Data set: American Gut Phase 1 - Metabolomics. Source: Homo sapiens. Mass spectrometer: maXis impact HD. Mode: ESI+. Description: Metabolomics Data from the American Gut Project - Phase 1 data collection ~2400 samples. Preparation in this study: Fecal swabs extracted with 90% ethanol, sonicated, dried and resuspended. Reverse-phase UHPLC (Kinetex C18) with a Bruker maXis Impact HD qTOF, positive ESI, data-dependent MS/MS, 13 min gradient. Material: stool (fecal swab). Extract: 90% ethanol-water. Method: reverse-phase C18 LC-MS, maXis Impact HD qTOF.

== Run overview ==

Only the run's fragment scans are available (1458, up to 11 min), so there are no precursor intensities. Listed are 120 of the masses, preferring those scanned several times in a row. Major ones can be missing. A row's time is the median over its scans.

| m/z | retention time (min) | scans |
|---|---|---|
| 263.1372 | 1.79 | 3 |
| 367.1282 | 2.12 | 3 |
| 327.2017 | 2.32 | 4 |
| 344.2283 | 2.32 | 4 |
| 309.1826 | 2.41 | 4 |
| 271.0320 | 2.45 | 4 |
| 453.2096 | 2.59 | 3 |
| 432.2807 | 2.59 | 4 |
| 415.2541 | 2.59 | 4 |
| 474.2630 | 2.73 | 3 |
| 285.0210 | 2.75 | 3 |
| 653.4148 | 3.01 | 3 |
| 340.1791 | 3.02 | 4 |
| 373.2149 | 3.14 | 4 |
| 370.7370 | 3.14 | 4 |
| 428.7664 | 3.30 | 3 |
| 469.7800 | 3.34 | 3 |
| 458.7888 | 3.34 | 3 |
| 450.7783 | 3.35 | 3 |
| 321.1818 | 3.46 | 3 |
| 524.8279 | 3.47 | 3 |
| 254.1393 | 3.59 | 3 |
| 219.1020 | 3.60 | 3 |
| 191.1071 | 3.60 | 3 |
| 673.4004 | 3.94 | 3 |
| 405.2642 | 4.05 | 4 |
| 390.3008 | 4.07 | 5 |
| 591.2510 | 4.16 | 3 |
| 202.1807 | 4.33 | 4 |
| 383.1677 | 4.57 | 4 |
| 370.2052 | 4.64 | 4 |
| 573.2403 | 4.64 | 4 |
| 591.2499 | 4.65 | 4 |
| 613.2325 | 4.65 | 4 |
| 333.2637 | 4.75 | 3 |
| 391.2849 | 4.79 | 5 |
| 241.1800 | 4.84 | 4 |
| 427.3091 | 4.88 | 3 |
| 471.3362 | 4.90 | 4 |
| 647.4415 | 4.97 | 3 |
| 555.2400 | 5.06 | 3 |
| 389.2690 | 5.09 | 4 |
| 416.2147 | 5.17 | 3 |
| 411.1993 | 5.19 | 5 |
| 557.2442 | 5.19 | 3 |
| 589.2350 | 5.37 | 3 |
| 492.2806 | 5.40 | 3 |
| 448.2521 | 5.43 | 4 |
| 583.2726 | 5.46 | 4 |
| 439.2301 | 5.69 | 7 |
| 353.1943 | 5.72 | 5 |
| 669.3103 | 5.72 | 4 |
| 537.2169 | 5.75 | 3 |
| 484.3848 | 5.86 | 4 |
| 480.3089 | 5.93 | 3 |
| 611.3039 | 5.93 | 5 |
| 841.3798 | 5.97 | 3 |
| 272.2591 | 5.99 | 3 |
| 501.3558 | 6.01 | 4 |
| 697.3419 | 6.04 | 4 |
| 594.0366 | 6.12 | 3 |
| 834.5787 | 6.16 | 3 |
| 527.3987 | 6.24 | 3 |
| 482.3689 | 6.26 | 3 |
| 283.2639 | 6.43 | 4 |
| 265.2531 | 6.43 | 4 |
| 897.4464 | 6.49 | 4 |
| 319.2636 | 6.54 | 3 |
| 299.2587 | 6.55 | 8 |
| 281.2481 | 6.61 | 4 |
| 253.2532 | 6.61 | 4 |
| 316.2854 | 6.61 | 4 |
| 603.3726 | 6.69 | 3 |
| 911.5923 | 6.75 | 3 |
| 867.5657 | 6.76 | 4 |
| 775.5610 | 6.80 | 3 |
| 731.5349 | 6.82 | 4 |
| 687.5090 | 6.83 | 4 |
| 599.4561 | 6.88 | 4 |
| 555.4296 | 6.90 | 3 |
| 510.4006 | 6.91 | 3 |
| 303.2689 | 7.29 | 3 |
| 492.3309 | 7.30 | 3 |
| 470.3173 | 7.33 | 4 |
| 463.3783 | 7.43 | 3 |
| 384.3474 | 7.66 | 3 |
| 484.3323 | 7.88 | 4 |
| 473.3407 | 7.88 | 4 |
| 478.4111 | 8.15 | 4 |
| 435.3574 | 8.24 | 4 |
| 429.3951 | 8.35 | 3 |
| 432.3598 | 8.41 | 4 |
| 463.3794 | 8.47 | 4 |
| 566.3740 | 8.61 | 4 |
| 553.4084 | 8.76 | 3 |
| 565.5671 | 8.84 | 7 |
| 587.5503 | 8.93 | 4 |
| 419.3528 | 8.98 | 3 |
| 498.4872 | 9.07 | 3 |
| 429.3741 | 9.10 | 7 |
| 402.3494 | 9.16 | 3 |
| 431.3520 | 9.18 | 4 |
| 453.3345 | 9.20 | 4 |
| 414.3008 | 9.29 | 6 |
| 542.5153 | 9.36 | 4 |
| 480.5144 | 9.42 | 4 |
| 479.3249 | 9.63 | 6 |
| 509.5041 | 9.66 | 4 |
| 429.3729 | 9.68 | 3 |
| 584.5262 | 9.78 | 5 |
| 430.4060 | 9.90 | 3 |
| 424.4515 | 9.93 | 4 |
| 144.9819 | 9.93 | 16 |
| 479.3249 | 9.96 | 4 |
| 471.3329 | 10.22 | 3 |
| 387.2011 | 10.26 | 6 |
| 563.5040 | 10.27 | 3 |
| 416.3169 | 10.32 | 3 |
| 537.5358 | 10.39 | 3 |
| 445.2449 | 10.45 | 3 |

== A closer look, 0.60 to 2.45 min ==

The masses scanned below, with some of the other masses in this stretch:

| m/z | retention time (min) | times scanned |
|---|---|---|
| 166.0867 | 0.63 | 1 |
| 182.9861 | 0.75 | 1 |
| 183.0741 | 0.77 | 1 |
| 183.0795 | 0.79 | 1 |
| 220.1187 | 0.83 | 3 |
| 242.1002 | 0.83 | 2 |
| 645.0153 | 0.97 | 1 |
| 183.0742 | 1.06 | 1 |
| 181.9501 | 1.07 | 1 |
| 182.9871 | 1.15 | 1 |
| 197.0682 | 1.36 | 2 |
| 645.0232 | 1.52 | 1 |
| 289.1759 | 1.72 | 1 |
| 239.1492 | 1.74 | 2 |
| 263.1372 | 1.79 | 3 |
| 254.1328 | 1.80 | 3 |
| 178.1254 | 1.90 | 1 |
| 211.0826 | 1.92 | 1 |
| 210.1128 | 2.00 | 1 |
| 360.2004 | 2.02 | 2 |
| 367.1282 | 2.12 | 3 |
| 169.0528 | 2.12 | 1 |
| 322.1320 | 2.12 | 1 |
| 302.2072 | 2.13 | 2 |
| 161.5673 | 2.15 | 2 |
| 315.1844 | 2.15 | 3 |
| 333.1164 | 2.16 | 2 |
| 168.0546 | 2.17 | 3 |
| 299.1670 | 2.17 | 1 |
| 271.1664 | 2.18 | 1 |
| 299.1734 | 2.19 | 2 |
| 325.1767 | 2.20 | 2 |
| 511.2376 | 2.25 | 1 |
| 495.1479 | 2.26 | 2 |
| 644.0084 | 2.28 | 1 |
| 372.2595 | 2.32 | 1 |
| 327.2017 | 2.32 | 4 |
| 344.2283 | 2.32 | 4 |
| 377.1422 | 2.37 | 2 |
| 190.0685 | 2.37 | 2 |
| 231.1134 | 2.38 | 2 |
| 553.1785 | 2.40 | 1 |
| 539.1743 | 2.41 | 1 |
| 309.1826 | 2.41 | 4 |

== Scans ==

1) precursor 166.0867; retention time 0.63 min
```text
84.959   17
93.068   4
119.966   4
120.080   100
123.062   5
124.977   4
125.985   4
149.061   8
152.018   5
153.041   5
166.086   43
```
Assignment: Likely Phenylalanine, NC(Cc1ccccc1)C(=O)O (C9H11NO2, [M+H]+). A better scan would help confirm this.
Ranked candidates for C9H11NO2 [M+H]+: Phenylalanine, NC(Cc1ccccc1)C(=O)O: 0.77; not listed: 0.23
Peak formulas, by exact mass: 120.080 C8H10N+ phenylalanine immonium; 149.061 C9H9O2+ loss of NH3; 166.086 C9H12NO2+ (precursor)

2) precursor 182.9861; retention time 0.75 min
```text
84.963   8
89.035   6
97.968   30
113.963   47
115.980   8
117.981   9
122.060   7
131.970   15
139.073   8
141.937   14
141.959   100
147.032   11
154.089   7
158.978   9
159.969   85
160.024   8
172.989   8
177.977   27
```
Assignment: Reads as inorganic or metal-containing ion.

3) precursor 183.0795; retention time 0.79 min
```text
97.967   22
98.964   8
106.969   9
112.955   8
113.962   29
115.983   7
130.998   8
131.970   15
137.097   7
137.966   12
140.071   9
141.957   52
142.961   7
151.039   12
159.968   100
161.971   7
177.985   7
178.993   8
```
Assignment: No confident match or formula.

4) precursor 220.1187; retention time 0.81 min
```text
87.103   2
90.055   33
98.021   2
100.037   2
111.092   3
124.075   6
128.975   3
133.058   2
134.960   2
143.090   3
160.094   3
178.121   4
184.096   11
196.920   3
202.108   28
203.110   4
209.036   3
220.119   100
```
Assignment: Likely pantothenic acid, CC(C)(CO)C(O)C(=O)NCCC(=O)O (C9H17NO5, [M+H]+). Likely class: Organooxygen compounds. A better scan would help confirm this.
Ranked candidates for C9H17NO5 [M+H]+: pantothenic acid, CC(C)(CO)C(O)C(=O)NCCC(=O)O: 0.87; not listed: 0.13
Peak formulas, by exact mass: 90.055 C3H8NO2+; 124.075 C7H10NO+; 184.096 C9H14NO3+ loss of 2 H2O; 202.108 C9H16NO4+ loss of H2O; 220.119 C9H18NO5+ (precursor)

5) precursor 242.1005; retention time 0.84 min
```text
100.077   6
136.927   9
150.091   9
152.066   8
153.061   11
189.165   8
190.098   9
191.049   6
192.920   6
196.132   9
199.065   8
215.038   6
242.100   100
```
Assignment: Appears at about the same time as scan 4, and together they fit one molecule, C9H17NO5, as [M+H]+ there and [M+Na]+ here. So this ion is probably C9H17NNaO5+.

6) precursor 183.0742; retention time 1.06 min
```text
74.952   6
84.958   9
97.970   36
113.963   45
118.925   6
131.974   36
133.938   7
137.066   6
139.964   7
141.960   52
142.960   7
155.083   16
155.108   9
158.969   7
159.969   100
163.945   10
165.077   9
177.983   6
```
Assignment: Reads as inorganic or metal-containing ion.

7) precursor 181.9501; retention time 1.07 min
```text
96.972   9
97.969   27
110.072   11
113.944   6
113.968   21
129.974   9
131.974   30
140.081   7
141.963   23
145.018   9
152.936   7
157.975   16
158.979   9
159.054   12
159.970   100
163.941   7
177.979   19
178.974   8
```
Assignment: Reads as inorganic or metal-containing ion.

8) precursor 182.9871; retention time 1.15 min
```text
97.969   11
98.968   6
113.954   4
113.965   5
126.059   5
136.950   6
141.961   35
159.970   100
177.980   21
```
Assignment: Reads as inorganic or metal-containing ion.

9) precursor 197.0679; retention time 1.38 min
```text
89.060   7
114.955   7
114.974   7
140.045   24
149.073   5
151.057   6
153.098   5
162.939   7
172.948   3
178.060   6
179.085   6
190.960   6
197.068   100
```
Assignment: Ion formula C7H9N4O3+; adduct and structure open. A better scan would help confirm this.

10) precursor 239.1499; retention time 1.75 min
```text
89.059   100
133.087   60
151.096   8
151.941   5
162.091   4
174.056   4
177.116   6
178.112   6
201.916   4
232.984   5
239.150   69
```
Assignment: Likely pentaethylene glycol, OCCOCCOCCOCCOCCO (C10H22O6, [M+H]+). Likely class: Organooxygen compounds. A better scan would help confirm this.
Ranked candidates for C10H22O6 [M+H]+: pentaethylene glycol, OCCOCCOCCOCCOCCO: 0.86; not listed: 0.14
Peak formulas, by exact mass: 89.059 C4H9O2+ (piece *CCOCCO); 151.096 C6H15O4+ (piece *OCCOCCOCCO); 239.150 C10H23O6+ (precursor)

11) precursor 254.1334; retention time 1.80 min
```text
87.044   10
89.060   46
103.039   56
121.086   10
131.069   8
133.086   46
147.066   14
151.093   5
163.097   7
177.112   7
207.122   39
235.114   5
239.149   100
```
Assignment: Small ions: 121.086 C5H13O3+, 103.039 C4H7O3+, 89.060 C4H9O2+, 87.044 C4H7O2+. Often a marker: 89.060 (polyethylene glycol unit); isomers are possible.

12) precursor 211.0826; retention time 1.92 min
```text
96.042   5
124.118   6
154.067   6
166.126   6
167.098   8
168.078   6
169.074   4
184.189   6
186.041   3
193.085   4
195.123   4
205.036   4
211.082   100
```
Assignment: Ion formula probably C8H11N4O3+. A better scan would help confirm this.

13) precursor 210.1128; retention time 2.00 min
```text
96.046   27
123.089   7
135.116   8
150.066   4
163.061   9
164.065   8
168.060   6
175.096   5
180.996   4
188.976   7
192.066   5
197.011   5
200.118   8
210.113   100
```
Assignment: Ion formula probably C11H16NO3+. A better scan would help confirm this.

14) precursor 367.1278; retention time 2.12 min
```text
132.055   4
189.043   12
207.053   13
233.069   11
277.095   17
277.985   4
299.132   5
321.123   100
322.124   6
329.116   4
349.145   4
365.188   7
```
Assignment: Ion formula probably C20H19N2O5+. A better scan would help confirm this.
Peak formulas, by exact mass: 189.043 C10H7NO3+•; 207.053 C10H9NO4+•; 233.069 C12H11NO4+•; 277.095 C14H15NO5+•; 321.123 C19H17N2O3+ loss of CH2O2

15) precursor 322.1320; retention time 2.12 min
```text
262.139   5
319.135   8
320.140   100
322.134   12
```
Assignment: Ion formula probably C17H16N5O2+. A better scan would help confirm this. Some main peaks are unassigned, so the spectrum may be mixed.

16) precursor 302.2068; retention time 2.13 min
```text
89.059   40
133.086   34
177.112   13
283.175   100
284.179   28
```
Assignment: Reads as magnesium adduct ion (MgC16H31O2Na+).

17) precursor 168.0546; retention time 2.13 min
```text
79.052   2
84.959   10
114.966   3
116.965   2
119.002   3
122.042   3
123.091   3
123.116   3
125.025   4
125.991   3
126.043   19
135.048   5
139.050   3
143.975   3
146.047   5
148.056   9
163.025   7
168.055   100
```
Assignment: Losses from the precursor: C2H2O to 126.043. Small ions: 139.050 C6H7N2O2+.

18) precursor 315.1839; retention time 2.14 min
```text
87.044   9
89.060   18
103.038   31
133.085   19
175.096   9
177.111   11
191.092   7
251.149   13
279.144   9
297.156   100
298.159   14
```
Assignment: Reads as magnesium adduct ion (MgC15H31O3S+).

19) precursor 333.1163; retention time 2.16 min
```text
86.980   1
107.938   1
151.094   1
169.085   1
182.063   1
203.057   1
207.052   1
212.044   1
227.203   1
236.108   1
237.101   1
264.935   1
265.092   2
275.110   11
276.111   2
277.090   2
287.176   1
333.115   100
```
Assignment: Ion formula probably C12H22NaO9+. A better scan would help confirm this.
Peak formulas, by exact mass: 169.085 C9H13O3+; 265.092 C10H17O8+ loss of C2H5NaO; 275.110 C10H20NaO7+ loss of C2H2O2; 333.115 C12H22NaO9+ (precursor)

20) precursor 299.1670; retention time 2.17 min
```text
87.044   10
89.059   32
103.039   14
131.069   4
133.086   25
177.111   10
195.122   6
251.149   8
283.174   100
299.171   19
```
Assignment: Small ions: 103.039 C4H7O3+, 89.059 C4H9O2+, 87.044 C4H7O2+. Often a marker: 89.059 (polyethylene glycol unit); isomers are possible.

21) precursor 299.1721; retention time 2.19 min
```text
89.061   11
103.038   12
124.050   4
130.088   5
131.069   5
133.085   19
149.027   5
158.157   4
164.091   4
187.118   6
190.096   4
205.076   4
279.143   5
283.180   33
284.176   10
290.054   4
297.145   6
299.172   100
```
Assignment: Small ions: 124.050 C5H6N3O+.

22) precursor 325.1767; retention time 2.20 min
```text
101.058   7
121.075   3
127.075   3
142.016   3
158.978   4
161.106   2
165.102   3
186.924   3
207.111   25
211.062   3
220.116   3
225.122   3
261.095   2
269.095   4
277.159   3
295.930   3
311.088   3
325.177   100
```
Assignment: C16H25N2O5+; most likely C16H24N2O5 as [M+H]+. No structure assigned. A better scan would help confirm this.
Peak formulas, by exact mass: 121.075 C7H9N2+; 127.075 C7H11O2+; 165.102 C9H13N2O+; 211.062 C13H9NO2+•; 325.177 C16H25N2O5+ (precursor)

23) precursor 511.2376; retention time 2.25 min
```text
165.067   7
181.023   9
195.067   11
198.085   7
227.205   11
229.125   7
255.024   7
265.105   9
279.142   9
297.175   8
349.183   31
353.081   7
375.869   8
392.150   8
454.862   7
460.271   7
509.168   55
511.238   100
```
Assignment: Ion formula probably C20H40NaO13+. This ion alone may not settle the call.

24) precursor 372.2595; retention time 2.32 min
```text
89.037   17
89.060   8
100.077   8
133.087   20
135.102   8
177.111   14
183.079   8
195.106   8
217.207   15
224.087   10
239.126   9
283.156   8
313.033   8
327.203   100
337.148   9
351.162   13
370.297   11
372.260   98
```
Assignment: Losses from the precursor: C2H7N to 327.203. Small ions: 135.102 C6H15O3+, 133.087 C6H13O3+, 100.077 C5H10NO+, 89.060 C4H9O2+. Often a marker: 133.087 (polyethylene glycol unit); isomers are possible.

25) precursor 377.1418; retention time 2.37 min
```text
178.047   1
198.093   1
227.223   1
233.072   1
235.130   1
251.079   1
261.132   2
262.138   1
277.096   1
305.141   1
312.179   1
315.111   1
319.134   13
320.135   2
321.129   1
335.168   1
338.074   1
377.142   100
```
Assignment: Ion formula probably C14H26NaO10+. A better scan would help confirm this.

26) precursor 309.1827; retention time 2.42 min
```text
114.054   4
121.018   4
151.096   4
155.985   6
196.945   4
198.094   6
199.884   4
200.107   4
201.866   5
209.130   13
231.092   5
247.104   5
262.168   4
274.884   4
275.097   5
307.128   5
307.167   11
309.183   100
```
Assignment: Ion formula probably C16H25N2O4+. A better scan would help confirm this.

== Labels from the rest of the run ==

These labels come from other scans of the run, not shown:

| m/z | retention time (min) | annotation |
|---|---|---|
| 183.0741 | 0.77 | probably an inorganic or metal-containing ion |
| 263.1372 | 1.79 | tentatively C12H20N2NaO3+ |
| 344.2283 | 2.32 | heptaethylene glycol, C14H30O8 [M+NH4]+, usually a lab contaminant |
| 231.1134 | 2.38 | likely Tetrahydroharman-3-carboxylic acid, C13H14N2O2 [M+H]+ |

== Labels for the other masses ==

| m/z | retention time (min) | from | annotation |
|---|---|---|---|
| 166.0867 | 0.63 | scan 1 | likely Phenylalanine, C9H11NO2 [M+H]+ |
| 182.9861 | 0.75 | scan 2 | probably an inorganic or metal-containing ion |
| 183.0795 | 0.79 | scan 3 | unknown |
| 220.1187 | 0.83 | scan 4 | likely pantothenic acid, C9H17NO5 [M+H]+ |
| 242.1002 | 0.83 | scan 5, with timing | probably [M+Na]+ of the molecule that gives 220.1187 (likely pantothenic acid) |
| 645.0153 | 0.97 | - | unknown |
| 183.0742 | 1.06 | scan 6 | probably an inorganic or metal-containing ion |
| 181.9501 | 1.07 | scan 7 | probably an inorganic or metal-containing ion |
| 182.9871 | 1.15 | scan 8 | probably an inorganic or metal-containing ion |
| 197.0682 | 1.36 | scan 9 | probably C7H9N4O3+ |
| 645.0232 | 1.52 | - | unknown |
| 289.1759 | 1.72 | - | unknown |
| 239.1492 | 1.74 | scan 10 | likely pentaethylene glycol, C10H22O6 [M+H]+, usually a lab contaminant |
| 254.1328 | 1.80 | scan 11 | unknown |
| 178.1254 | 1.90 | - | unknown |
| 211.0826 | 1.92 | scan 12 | tentatively C8H11N4O3+ |
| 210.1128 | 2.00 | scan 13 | tentatively C11H16NO3+ |
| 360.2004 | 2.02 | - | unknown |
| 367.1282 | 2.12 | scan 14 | tentatively C20H19N2O5+ |
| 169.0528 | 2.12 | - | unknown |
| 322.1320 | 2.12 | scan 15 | tentatively C17H16N5O2+ (the spectrum may be mixed) |
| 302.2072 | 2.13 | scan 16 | probably a magnesium adduct ion |
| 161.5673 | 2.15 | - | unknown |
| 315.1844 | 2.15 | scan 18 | probably a magnesium adduct ion |
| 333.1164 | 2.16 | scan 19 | tentatively C12H22NaO9+ |
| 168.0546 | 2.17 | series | probably a PEG-type polymer or detergent, in a series 44.026 Da apart in neutral mass |
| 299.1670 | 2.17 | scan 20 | unknown |
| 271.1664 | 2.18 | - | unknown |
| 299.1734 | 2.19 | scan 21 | unknown |
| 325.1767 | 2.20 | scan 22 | probably C16H24N2O5 [M+H]+ |
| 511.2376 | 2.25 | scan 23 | tentatively C20H40NaO13+ |
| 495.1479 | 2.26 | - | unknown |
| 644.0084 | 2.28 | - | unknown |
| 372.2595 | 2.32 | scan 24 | unknown |
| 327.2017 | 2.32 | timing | probably [M+H]+ of the molecule that gives 344.2283 (heptaethylene glycol), usually a lab contaminant |
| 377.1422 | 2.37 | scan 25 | tentatively C14H26NaO10+ |
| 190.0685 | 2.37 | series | probably a PEG-type polymer or detergent, in a series 44.026 Da apart in neutral mass |
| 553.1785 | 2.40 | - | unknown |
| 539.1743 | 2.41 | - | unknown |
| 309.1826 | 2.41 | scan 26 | tentatively C16H25N2O4+ |

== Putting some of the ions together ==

- At 0.83 min, 2 masses probably come from one molecule, likely pantothenic acid (C9H17NO5): 220.1187 [M+H]+ and 242.1002 [M+Na]+.
- At 2.32 min, 2 masses probably come from one molecule, heptaethylene glycol (C14H30O8), usually a lab contaminant: 344.2283 [M+NH4]+ and 327.2017 [M+H]+.